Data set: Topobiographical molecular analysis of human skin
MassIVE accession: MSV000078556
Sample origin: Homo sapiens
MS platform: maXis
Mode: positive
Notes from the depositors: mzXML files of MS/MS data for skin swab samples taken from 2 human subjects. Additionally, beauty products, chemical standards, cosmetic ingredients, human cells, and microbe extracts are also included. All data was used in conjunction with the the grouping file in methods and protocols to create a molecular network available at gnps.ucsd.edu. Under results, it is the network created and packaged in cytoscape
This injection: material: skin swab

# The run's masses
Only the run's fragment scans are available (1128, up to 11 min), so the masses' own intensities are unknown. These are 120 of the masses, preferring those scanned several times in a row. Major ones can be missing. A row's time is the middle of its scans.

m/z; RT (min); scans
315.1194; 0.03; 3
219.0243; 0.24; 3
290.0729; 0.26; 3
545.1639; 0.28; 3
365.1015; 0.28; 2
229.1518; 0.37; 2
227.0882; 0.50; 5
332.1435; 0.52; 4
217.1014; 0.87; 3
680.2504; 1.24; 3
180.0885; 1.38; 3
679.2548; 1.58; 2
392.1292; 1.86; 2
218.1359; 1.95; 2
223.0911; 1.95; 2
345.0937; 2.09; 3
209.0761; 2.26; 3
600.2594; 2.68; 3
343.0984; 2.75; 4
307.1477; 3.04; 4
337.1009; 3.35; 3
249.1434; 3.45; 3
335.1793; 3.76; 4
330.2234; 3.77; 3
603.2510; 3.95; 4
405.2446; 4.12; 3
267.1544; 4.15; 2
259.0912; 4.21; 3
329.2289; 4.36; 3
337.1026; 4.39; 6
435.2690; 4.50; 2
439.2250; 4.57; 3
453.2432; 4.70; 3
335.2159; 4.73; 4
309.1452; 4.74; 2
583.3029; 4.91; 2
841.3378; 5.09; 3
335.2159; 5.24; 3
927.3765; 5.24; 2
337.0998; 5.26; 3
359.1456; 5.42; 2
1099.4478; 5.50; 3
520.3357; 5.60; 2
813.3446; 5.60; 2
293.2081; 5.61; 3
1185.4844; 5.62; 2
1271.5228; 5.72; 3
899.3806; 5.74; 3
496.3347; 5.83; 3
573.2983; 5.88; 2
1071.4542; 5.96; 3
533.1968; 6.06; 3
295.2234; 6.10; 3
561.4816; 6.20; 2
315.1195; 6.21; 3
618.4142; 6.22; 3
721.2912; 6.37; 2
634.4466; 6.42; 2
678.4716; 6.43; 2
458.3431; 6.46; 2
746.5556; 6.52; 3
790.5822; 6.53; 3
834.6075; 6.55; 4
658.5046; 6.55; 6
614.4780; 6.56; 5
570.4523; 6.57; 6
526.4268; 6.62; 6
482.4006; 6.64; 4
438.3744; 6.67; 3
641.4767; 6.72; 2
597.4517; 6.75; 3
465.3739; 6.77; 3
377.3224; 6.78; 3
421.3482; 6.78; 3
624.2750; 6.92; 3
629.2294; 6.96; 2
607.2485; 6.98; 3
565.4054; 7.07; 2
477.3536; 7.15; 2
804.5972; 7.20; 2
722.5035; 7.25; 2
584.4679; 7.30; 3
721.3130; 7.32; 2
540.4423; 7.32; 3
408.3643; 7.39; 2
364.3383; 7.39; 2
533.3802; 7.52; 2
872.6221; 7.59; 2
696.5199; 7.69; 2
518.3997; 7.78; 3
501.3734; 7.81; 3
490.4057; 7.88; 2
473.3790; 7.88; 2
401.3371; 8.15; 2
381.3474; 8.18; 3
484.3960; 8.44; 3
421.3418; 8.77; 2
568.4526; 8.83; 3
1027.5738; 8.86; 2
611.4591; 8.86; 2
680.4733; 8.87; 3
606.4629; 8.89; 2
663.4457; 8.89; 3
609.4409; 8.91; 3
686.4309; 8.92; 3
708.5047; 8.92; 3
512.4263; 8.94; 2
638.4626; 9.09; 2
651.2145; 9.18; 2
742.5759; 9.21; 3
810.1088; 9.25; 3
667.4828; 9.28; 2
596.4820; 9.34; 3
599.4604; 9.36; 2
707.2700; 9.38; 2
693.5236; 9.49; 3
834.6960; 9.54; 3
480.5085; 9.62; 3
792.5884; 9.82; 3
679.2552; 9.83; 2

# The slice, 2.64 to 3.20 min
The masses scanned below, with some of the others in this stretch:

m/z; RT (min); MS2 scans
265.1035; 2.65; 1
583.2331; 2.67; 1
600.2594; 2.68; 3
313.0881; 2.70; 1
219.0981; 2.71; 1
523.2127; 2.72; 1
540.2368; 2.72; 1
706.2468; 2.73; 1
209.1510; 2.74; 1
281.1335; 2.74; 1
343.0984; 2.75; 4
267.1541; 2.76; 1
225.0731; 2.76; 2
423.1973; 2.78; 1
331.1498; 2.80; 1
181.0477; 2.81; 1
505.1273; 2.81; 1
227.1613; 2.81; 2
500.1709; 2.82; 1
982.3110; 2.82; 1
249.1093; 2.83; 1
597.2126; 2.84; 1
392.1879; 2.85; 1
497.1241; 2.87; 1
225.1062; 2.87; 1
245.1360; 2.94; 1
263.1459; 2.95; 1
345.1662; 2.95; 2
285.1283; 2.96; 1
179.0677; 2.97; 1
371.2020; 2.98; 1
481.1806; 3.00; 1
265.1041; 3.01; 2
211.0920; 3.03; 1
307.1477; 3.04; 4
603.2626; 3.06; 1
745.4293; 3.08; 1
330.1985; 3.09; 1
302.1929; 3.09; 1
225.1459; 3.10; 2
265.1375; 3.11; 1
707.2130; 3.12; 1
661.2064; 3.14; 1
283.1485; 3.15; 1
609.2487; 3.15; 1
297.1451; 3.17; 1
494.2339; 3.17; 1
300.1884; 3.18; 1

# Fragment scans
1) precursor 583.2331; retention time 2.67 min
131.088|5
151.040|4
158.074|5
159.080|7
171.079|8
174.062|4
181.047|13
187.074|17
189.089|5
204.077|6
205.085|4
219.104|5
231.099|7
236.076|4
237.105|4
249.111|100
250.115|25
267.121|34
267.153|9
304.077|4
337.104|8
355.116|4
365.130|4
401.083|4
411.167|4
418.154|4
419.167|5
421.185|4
C28H39O13+; most likely C28H38O13 as [M+H]+. No structure assigned.
Possible structures for C28H38O13 [M+H]+ (probability): Lyoniresinol 9'-glucoside, COc1cc(C2c3c(cc(OC)c(O)c3OC)CC(CO)C2COC2OC(CO)C(O)C(O)C2O)cc(OC)c1O (0.19) | none of these (0.81)
Peak formulas, by exact mass: 421.185 C22H29O8+ | 419.167 C22H27O8+ | 411.167 C20H27O9+ | 365.130 C11H25O13+ | 267.121 C14H19O5+ | 249.111 C14H17O4+ | 231.099 C14H15O3+ | 205.085 C12H13O3+ | 189.089 C12H13O2+ | 187.074 C12H11O2+ | 181.047 C9H9O4+ | 171.079 C12H11O+ | 159.080 C11H11O+ | 151.040 C8H7O3+

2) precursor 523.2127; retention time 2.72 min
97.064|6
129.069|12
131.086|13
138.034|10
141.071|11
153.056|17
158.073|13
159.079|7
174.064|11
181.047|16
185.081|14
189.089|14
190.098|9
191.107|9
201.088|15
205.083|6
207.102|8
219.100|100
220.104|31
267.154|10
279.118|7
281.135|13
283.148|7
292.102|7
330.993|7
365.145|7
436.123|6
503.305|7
C26H35O11+; most likely C26H34O11 as [M+H]+. No structure assigned.
Possible structures for C26H34O11 [M+H]+ (probability): Isolariciresinol 9'-O-glucoside, COc1cc(C2c3cc(O)c(OC)cc3CC(CO)C2COC2OC(CO)C(O)C(O)C2O)ccc1O (0.21) | Isolariciresinol 9-O-glucoside, COc1cc(C2c3cc(O)c(OC)cc3CC(COC3OC(CO)C(O)C(O)C3O)C2CO)ccc1O (0.12) | none of these (0.67)
Peak formulas, by exact mass: 365.145 C15H25O10+ | 283.148 C22H19+ | 281.135 C15H21O5+ | 219.100 C13H15O3+ | 207.102 C12H15O3+ | 205.083 C12H13O3+ | 201.088 C13H13O2+ | 191.107 C12H15O2+ | 189.089 C12H13O2+ | 185.081 C9H13O4+ | 181.047 C9H9O4+ | 159.079 C11H11O+ | 141.071 C11H9+ | 131.086 C10H11+ | 129.069 C10H9+ | 97.064 C6H9O+

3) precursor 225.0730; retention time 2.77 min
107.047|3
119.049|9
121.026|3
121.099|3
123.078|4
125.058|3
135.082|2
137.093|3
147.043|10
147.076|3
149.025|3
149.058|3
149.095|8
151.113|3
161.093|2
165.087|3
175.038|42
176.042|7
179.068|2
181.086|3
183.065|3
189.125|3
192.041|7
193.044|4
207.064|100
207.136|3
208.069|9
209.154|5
Likely Sinapic acid, COc1cc(C=CC(=O)O)cc(OC)c1O (C11H12O5, [M+H]+).
Possible structures for C11H12O5 [M+H]+ (probability): Sinapic acid, COc1cc(C=CC(=O)O)cc(OC)c1O (0.82) | none of these (0.18)
Peak formulas, by exact mass: 207.064 C11H11O4+ (H2O lost) | 175.038 C10H7O3+ | 147.043 C9H7O2+ coumaroyl acylium | 119.049 C8H7O+

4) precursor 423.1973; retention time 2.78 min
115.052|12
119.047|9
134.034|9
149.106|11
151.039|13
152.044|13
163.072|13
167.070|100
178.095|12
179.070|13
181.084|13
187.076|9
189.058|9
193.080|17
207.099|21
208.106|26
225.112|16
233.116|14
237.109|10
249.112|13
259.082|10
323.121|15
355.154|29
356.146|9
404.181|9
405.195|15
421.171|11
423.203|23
Best ion formula, uncertain: C22H31O8+. This scan alone may not settle the call.
Possible structures for C22H30O8 [M+H]+ (probability): 5,5'-Dimethoxysecoisolariciresinol, COc1cc(CC(CO)C(CO)Cc2cc(OC)c(O)c(OC)c2)cc(OC)c1O (0.26) | none of these (0.74)
Peak formulas, by exact mass: 423.203 C22H31O8+ precursor | 355.154 C21H23O5+ | 259.082 C11H15O7+ | 249.112 C14H17O4+ | 237.109 C13H17O4+ | 233.116 C14H17O3+ | 225.112 C12H17O4+ | 207.099 C12H15O3+ | 187.076 C12H11O2+ | 181.084 C10H13O3+ | 179.070 C10H11O3+ | 167.070 C9H11O3+ | 151.039 C8H7O3+ | 119.047 C8H7O+ | 115.052 C9H7+

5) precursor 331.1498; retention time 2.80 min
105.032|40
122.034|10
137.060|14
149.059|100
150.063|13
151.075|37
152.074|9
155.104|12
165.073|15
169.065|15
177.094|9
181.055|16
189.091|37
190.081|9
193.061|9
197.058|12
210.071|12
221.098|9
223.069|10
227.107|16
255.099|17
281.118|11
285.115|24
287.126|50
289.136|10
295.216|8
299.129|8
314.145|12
Best ion formula, uncertain: C19H23O5+. This scan alone may not settle the call.
Peak formulas, by exact mass: 299.129 C18H19O4+ (CH4O lost) | 287.126 C17H19O4+ (C2H4O lost) | 281.118 C18H17O3+ | 255.099 C16H15O3+ (C3H8O2 lost) | 227.107 C15H15O2+ | 197.058 C13H9O2+ | 189.091 C12H13O2+ | 169.065 C12H9O+ | 165.073 C6H13O5+ | 151.075 C9H11O2+ | 149.059 C9H9O2+ | 137.060 C8H9O2+ | 105.032 C7H5O+

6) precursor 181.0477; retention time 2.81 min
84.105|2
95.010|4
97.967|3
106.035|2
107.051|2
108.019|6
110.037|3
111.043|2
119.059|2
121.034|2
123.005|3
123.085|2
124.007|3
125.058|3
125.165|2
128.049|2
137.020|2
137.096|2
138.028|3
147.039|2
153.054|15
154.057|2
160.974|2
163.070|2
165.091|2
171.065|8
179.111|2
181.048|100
The ion is C9H9O4+. This scan alone may not settle the call.

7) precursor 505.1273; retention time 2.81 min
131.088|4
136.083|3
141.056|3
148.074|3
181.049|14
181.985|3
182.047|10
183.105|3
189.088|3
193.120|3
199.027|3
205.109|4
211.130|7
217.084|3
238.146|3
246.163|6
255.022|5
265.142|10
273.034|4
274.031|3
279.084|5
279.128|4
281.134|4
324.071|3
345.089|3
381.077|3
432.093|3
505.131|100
Best ion formula, uncertain: C22H26NaO12+. Another ion of the same compound would help confirm this.
Peak formulas, by exact mass: 505.131 C22H26NaO12+ precursor | 345.089 C16H18NaO7+ | 255.022 C12H8NaO5+ | 181.049 C9H9O4+

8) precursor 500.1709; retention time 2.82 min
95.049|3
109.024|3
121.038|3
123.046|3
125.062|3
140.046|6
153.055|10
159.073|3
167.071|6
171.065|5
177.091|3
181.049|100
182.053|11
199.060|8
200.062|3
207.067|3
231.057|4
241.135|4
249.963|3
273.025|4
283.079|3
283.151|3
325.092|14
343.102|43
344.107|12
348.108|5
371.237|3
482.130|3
C22H30NO12+; most likely C22H26O12 as [M+NH4]+. No structure assigned. This scan alone may not settle the call.
Possible structures for C22H26O12 [M+NH4]+ (probability): 4-Hydroxy-2-methoxyphenol 1-O-(6-O-syringoyl)glucoside, COc1cc(O)ccc1OC1OC(COC(=O)c2cc(OC)c(O)c(OC)c2)C(O)C(O)C1O (0.27) | COc1cc(OC2OC(COC(=O)c3cc(OC)c(O)c(OC)c3)C(O)C(O)C2O)ccc1O (0.10) | COc1ccc(OC2OC(COC(=O)c3cc(OC)c(O)c(OC)c3)C(O)C(O)C2O)c(O)c1 (0.06) | none of these (0.57)
Peak formulas, by exact mass: 343.102 C15H19O9+ | 325.092 C15H17O8+ | 199.060 C9H11O5+ | 181.049 C9H9O4+ | 171.065 C8H11O4+ | 153.055 C8H9O3+

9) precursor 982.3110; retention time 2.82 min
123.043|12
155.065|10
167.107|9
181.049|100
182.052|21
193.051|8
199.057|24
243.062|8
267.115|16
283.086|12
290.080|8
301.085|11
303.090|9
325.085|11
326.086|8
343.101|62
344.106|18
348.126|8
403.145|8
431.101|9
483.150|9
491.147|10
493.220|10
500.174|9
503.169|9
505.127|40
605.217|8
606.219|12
Appears at about the same time as scan 8, and the two masses fit one molecule, C22H26O12, as [M+NH4]+ there and [2M+NH4]+ here. So this ion is probably C44H56NO24+.
Peak formulas, by exact mass: 348.126 C14H22NO9+ | 343.101 C15H19O9+ | 326.086 C14H16NO8+ | 325.085 C22H13O3+ | 303.090 C9H19O11+ | 301.085 C20H13O3+ | 290.080 C18H12NO3+ | 267.115 C21H15+ | 243.062 C14H11O4+ | 199.057 C9H11O5+ | 181.049 C9H9O4+ | 167.107 C10H15O2+ | 123.043 C7H7O2+

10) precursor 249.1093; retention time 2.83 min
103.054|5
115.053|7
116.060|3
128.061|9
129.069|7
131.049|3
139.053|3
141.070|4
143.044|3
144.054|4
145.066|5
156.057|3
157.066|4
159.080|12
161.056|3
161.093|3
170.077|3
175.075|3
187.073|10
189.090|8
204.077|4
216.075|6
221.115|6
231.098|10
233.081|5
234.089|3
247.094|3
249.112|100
Best ion formula, uncertain: C14H17O4+. This scan alone may not settle the call.
Peak formulas, by exact mass: 249.112 C14H17O4+ precursor | 233.081 C13H13O4+ (CH4 lost) | 231.098 C14H15O3+ (H2O lost) | 221.115 C13H17O3+ (CO lost) | 189.090 C12H13O2+ (C2H4O2 lost) | 187.073 C12H11O2+ (C2H6O2 lost) | 175.075 C11H11O2+ (C3H6O2 lost) | 159.080 C11H11O+ (C3H6O3 lost) | 145.066 C10H9O+ | 141.070 C11H9+ | 139.053 C11H7+ | 131.049 C9H7O+ | 129.069 C10H9+ | 115.053 C9H7+ | 103.054 C8H7+

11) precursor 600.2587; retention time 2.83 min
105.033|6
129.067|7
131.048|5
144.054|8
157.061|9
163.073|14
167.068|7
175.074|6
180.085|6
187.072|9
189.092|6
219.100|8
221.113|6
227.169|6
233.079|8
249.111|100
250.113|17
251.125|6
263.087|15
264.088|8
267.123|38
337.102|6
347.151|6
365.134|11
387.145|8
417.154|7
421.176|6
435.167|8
Appears at about the same time as scan 1, and together they fit one molecule, C28H38O13, as [M+H]+ there and [M+NH4]+ here. That would make the ion C28H42NO13+.
Peak formulas, by exact mass: 417.154 C15H29O13+ | 387.145 C14H27O12+ | 267.123 C14H19O5+ | 264.088 C13H14NO5+ | 251.125 C14H19O4+ | 249.111 C14H17O4+ | 233.079 C13H13O4+ | 219.100 C13H15O3+ | 180.085 C6H14NO5+ | 175.074 C11H11O2+ | 167.068 C9H11O3+ | 163.073 C10H11O2+ | 131.048 C9H7O+ | 129.067 C10H9+ | 105.033 C7H5O+

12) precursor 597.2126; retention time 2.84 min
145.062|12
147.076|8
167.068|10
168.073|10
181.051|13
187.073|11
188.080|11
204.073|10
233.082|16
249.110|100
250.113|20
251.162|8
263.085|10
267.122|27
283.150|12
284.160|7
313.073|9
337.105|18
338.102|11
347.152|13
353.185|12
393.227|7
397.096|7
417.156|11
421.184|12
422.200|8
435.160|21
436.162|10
C28H37O14+; most likely C28H36O14 as [M+H]+. No structure assigned. This scan alone may not settle the call.
Peak formulas, by exact mass: 435.160 C22H27O9+ | 421.184 C22H29O8+ | 397.096 C14H21O13+ | 393.227 C22H33O6+ | 353.185 C26H25O+ | 347.152 C12H27O11+ | 313.073 C10H17O11+ | 283.150 C15H23O5+ | 267.122 C14H19O5+ | 263.085 C21H11+ | 251.162 C15H23O3+ | 249.110 C14H17O4+ | 233.082 C13H13O4+ | 187.073 C12H11O2+ | 167.068 C9H11O3+ | 145.062 C10H9O+

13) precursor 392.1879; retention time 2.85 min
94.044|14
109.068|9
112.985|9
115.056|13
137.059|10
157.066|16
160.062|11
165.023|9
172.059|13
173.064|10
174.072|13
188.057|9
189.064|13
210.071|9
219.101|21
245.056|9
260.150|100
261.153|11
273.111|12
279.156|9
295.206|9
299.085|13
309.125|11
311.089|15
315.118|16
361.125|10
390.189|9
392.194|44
C18H26N5O5+; most likely C18H25N5O5 as [M+H]+. No structure assigned. Class: Purine nucleosides. This scan alone may not settle the call.
Possible structures for C18H25N5O5 [M+H]+ (probability): CCCCCC(O)c1cnc2c3ncn(C4OC(CO)C(O)C4O)c3ncn12 (in silico) (0.16) | CCCCCC(O)C#Cc1nc(N)c2ncn(C3OC(CO)C(O)C3O)c2n1 (0.09) | none of these (0.75)
Peak formulas, by exact mass: 392.194 C18H26N5O5+ precursor | 260.150 C13H18N5O+ | 245.056 C12H9N2O4+ | 219.101 C13H15O3+ | 189.064 C10H9N2O2+ | 188.057 C8H6N5O+ | 157.066 C11H9O+ | 137.059 C8H9O2+ | 112.985 C4HO4+

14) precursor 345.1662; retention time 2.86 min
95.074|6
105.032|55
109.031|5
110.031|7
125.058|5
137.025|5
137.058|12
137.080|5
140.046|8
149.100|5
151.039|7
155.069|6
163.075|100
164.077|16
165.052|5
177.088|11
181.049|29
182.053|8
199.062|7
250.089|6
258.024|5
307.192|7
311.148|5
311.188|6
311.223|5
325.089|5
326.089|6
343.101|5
Best ion formula, uncertain: C20H25O5+. This scan alone may not settle the call.
Possible structures (probability): Secoisolariciresinol, COc1cc(CC(CO)C(CO)Cc2ccc(O)c(OC)c2)ccc1O as [M+H-H2O]+ (0.06) | 3,4-Divanillyltetrahydrofuran, COc1cc(CC2COCC2Cc2ccc(O)c(OC)c2)ccc1O as [M+H]+ (0.05) | none of these (0.89)
Peak formulas, by exact mass: 181.049 C9H9O4+ | 177.088 C11H13O2+ | 163.075 C10H11O2+ | 155.069 C8H11O3+ | 151.039 C8H7O3+ | 137.080 C5H13O4+ | 137.058 C8H9O2+ | 125.058 C7H9O2+ | 105.032 C7H5O+

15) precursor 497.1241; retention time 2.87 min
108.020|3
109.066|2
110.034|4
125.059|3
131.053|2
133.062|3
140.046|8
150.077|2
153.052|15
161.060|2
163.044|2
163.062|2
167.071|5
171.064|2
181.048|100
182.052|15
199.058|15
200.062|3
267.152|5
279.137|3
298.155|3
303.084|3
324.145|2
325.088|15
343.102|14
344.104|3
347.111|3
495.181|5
[M+H]+ of C22H24O13; a weak lead is COc1cc(C(=O)OCC2OC(Oc3cc(C(=O)O)ccc3O)C(O)C(O)C2O)cc(OC)c1O or something close to it.
Peak formulas, by exact mass: 343.102 C15H19O9+ | 325.088 C15H17O8+ | 199.058 C9H11O5+ | 181.048 C9H9O4+ | 167.071 C9H11O3+

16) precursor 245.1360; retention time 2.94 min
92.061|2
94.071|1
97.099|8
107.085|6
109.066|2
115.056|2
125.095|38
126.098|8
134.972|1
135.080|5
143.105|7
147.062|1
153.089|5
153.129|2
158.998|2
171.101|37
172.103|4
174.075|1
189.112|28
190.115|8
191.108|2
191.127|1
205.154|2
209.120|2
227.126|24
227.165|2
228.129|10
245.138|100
The ion is C12H21O5+.
Peak formulas, by exact mass: 245.138 C12H21O5+ precursor | 227.126 C12H19O4+ (H2O lost) | 189.112 C9H17O4+ (C3H4O lost) | 171.101 C9H15O3+ (C3H6O2 lost) | 153.089 C9H13O2+ (C3H8O3 lost) | 143.105 C8H15O2+ | 135.080 C9H11O+ | 125.095 C8H13O+ | 109.066 C7H9O+ | 107.085 C8H11+ | 97.099 C7H13+

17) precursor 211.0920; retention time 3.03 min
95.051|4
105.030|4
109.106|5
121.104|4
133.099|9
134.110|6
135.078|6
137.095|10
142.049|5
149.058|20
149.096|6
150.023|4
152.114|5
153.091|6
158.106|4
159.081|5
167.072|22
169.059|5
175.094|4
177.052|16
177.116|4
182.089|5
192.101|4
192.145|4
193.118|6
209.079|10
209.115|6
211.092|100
Best ion formula, uncertain: C9H16NaO4+. This spectrum alone may not be enough to confirm it.

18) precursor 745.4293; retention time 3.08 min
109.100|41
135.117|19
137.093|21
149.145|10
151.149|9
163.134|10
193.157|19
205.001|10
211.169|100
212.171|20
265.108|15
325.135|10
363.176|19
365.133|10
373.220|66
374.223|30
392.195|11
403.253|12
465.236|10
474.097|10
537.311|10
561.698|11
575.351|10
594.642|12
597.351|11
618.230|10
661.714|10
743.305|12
Best ion formula, uncertain: C38H65O14+. Another ion of the same compound would help confirm this.
Peak formulas, by exact mass: 597.351 C28H53O13+ | 465.236 C21H37O11+ | 373.220 C19H33O7+ | 265.108 C14H17O5+ | 211.169 C13H23O2+ | 193.157 C13H21O+ | 163.134 C8H19O3+ | 151.149 C11H19+ | 135.117 C10H15+ | 109.100 C8H13+

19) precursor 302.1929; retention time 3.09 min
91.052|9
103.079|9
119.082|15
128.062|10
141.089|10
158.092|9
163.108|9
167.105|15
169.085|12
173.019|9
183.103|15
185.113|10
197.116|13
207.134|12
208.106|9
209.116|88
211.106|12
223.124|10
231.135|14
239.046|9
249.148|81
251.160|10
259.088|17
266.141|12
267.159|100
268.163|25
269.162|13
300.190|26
Best ion formula, uncertain: C15H28NO5+. This scan alone may not settle the call.
Peak formulas, by exact mass: 267.159 C15H23O4+ (H2O + NH3 lost) | 249.148 C15H21O3+ (2 H2O + NH3 lost) | 231.135 C15H19O2+ | 209.116 C12H17O3+ | 197.116 C11H17O3+ | 169.085 C9H13O3+ | 167.105 C10H15O2+ | 141.089 C8H13O2+ | 91.052 C7H7+

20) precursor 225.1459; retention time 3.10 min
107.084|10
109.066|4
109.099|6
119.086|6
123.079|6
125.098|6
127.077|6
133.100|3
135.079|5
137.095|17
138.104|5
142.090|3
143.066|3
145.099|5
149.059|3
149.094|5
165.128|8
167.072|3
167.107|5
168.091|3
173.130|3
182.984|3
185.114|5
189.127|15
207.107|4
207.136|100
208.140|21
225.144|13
C13H21O3+; most likely C13H20O3 as [M+H]+. No structure assigned. This scan alone may not settle the call.
Peak formulas, by exact mass: 207.136 C13H19O2+ (H2O lost) | 189.127 C13H17O+ (2 H2O lost) | 167.107 C10H15O2+ (C3H6O lost) | 149.094 C10H13O+ (C3H8O2 lost) | 145.099 C11H13+ | 137.095 C9H13O+ (C4H8O2 lost) | 135.079 C9H11O+ (C4H10O2 lost) | 123.079 C8H11O+ | 119.086 C9H11+ | 109.099 C8H13+ | 107.084 C8H11+

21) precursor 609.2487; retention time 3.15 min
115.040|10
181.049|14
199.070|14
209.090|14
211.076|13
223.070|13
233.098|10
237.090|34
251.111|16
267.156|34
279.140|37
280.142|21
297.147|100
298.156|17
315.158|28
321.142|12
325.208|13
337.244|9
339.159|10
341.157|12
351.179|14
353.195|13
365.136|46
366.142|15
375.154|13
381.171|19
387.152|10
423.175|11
C30H41O13+; most likely C30H40O13 as [M+H]+. No structure assigned. This scan alone may not settle the call.
Peak formulas, by exact mass: 387.152 C14H27O12+ | 353.195 C19H29O6+ | 351.179 C19H27O6+ | 341.157 C17H25O7+ | 339.159 C21H23O4+ | 315.158 C19H23O4+ | 297.147 C19H21O3+ | 279.140 C12H23O7+ | 267.156 C15H23O4+ | 251.111 C10H19O7+ | 237.090 C16H13O2+ | 233.098 C17H13O+ | 211.076 C14H11O2+ | 181.049 C9H9O4+ | 115.040 C5H7O3+

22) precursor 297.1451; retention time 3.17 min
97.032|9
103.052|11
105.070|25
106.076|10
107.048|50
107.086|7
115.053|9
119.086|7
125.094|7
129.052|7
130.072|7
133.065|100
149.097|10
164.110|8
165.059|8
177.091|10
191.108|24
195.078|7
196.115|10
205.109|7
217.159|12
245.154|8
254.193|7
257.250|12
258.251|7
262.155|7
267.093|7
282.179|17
Best ion formula, uncertain: C19H21O3+. This scan alone may not settle the call.
Peak formulas, by exact mass: 195.078 C14H11O+ | 177.091 C11H13O2+ | 149.097 C10H13O+ | 133.065 C9H9O+ | 125.094 C8H13O+ | 119.086 C9H11+ | 115.053 C9H7+ | 107.086 C8H11+ | 107.048 C7H7O+ | 105.070 C8H9+ | 103.052 C8H7+

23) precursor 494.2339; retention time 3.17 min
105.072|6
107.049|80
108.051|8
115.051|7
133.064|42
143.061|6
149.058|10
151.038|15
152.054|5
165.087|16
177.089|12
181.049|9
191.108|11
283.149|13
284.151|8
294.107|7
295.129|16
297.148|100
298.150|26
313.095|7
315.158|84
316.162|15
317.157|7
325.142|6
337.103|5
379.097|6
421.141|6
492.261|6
[M+NH4]+ of C25H32O9; a weak lead is O=C(CCc1ccc(O)cc1)CC(CCc1ccc(O)cc1)OC1OC(CO)C(O)C(O)C1O or something close to it. Class: Diarylheptanoids.
Peak formulas, by exact mass: 379.097 C18H19O9+ | 317.157 C15H25O7+ | 315.158 C19H23O4+ | 297.148 C19H21O3+ | 284.151 C14H22NO5+ | 283.149 C22H19+ | 181.049 C9H9O4+ | 177.089 C11H13O2+ | 152.054 C4H10NO5+ | 151.038 C8H7O3+ | 149.058 C9H9O2+ | 133.064 C9H9O+ | 107.049 C7H7O+

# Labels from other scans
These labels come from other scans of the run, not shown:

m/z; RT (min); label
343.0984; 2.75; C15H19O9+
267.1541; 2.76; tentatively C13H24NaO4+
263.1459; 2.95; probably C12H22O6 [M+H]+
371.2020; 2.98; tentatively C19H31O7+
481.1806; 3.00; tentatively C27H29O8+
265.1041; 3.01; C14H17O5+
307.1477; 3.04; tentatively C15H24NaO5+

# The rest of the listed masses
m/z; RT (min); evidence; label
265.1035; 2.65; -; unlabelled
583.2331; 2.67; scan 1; probably C28H38O13 [M+H]+
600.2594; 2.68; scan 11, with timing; probably [M+NH4]+ of the molecule that gives 583.2331 (C28H38O13)
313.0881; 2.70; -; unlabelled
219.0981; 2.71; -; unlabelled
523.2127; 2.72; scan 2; probably C26H34O11 [M+H]+
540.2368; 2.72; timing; probably [M+NH4]+ of the molecule that gives 523.2127 (C26H34O11)
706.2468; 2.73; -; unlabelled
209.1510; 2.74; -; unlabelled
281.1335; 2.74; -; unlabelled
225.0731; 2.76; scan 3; likely Sinapic acid, C11H12O5 [M+H]+
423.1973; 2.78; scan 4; tentatively C22H31O8+
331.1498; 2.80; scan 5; tentatively C19H23O5+
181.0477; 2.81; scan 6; probably C9H9O4+
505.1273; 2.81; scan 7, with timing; probably [M+Na]+ of the molecule that gives 500.1709 (C22H26O12)
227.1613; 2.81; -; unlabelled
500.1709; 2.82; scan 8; probably C22H26O12 [M+NH4]+
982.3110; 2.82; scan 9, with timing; probably [2M+NH4]+ of the molecule that gives 500.1709 (C22H26O12)
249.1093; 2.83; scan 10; tentatively C14H17O4+
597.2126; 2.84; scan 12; probably C28H36O14 [M+H]+
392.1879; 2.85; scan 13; probably C18H25N5O5 [M+H]+
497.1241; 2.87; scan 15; tentatively COc1cc(C(=O)OCC2OC(Oc3cc(C(=O)O)ccc3O)C(O)C(O)C2O)cc(OC)c1O or an isomer, C22H24O13 [M+H]+
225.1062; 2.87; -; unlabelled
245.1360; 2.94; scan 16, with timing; probably [M+H-H2O]+ of the molecule that gives 263.1459 (C12H22O6)
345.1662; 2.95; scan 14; tentatively C20H25O5+
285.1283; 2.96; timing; probably [M+Na]+ of the molecule that gives 263.1459 (C12H22O6)
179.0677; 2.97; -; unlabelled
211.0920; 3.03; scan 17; tentatively C9H16NaO4+
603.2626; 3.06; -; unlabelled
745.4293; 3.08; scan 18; tentatively C38H65O14+
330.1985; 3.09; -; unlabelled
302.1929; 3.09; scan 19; tentatively C15H28NO5+
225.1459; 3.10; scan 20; probably C13H20O3 [M+H]+
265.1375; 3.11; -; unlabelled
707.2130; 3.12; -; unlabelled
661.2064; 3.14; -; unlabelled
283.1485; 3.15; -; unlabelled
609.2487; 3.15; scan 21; probably C30H40O13 [M+H]+
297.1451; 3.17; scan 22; tentatively C19H21O3+
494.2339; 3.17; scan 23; tentatively O=C(CCc1ccc(O)cc1)CC(CCc1ccc(O)cc1)OC1OC(CO)C(O)C(O)C1O or an isomer, C25H32O9 [M+NH4]+
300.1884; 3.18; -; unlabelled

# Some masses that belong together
- At 2.67 min, 2 masses probably come from one molecule, C28H38O13: 583.2331 [M+H]+ and 600.2594 [M+NH4]+.
- At 2.72 min, 2 masses probably come from one molecule, C26H34O11: 523.2127 [M+H]+ and 540.2368 [M+NH4]+.
- At 2.82 min, 3 masses probably come from one molecule, C22H26O12: 500.1709 [M+NH4]+, 505.1273 [M+Na]+ and 982.3110 [2M+NH4]+.
- At 2.95 min, 3 masses probably come from one molecule, C12H22O6: 263.1459 [M+H]+, 285.1283 [M+Na]+ and 245.1360 [M+H-H2O]+.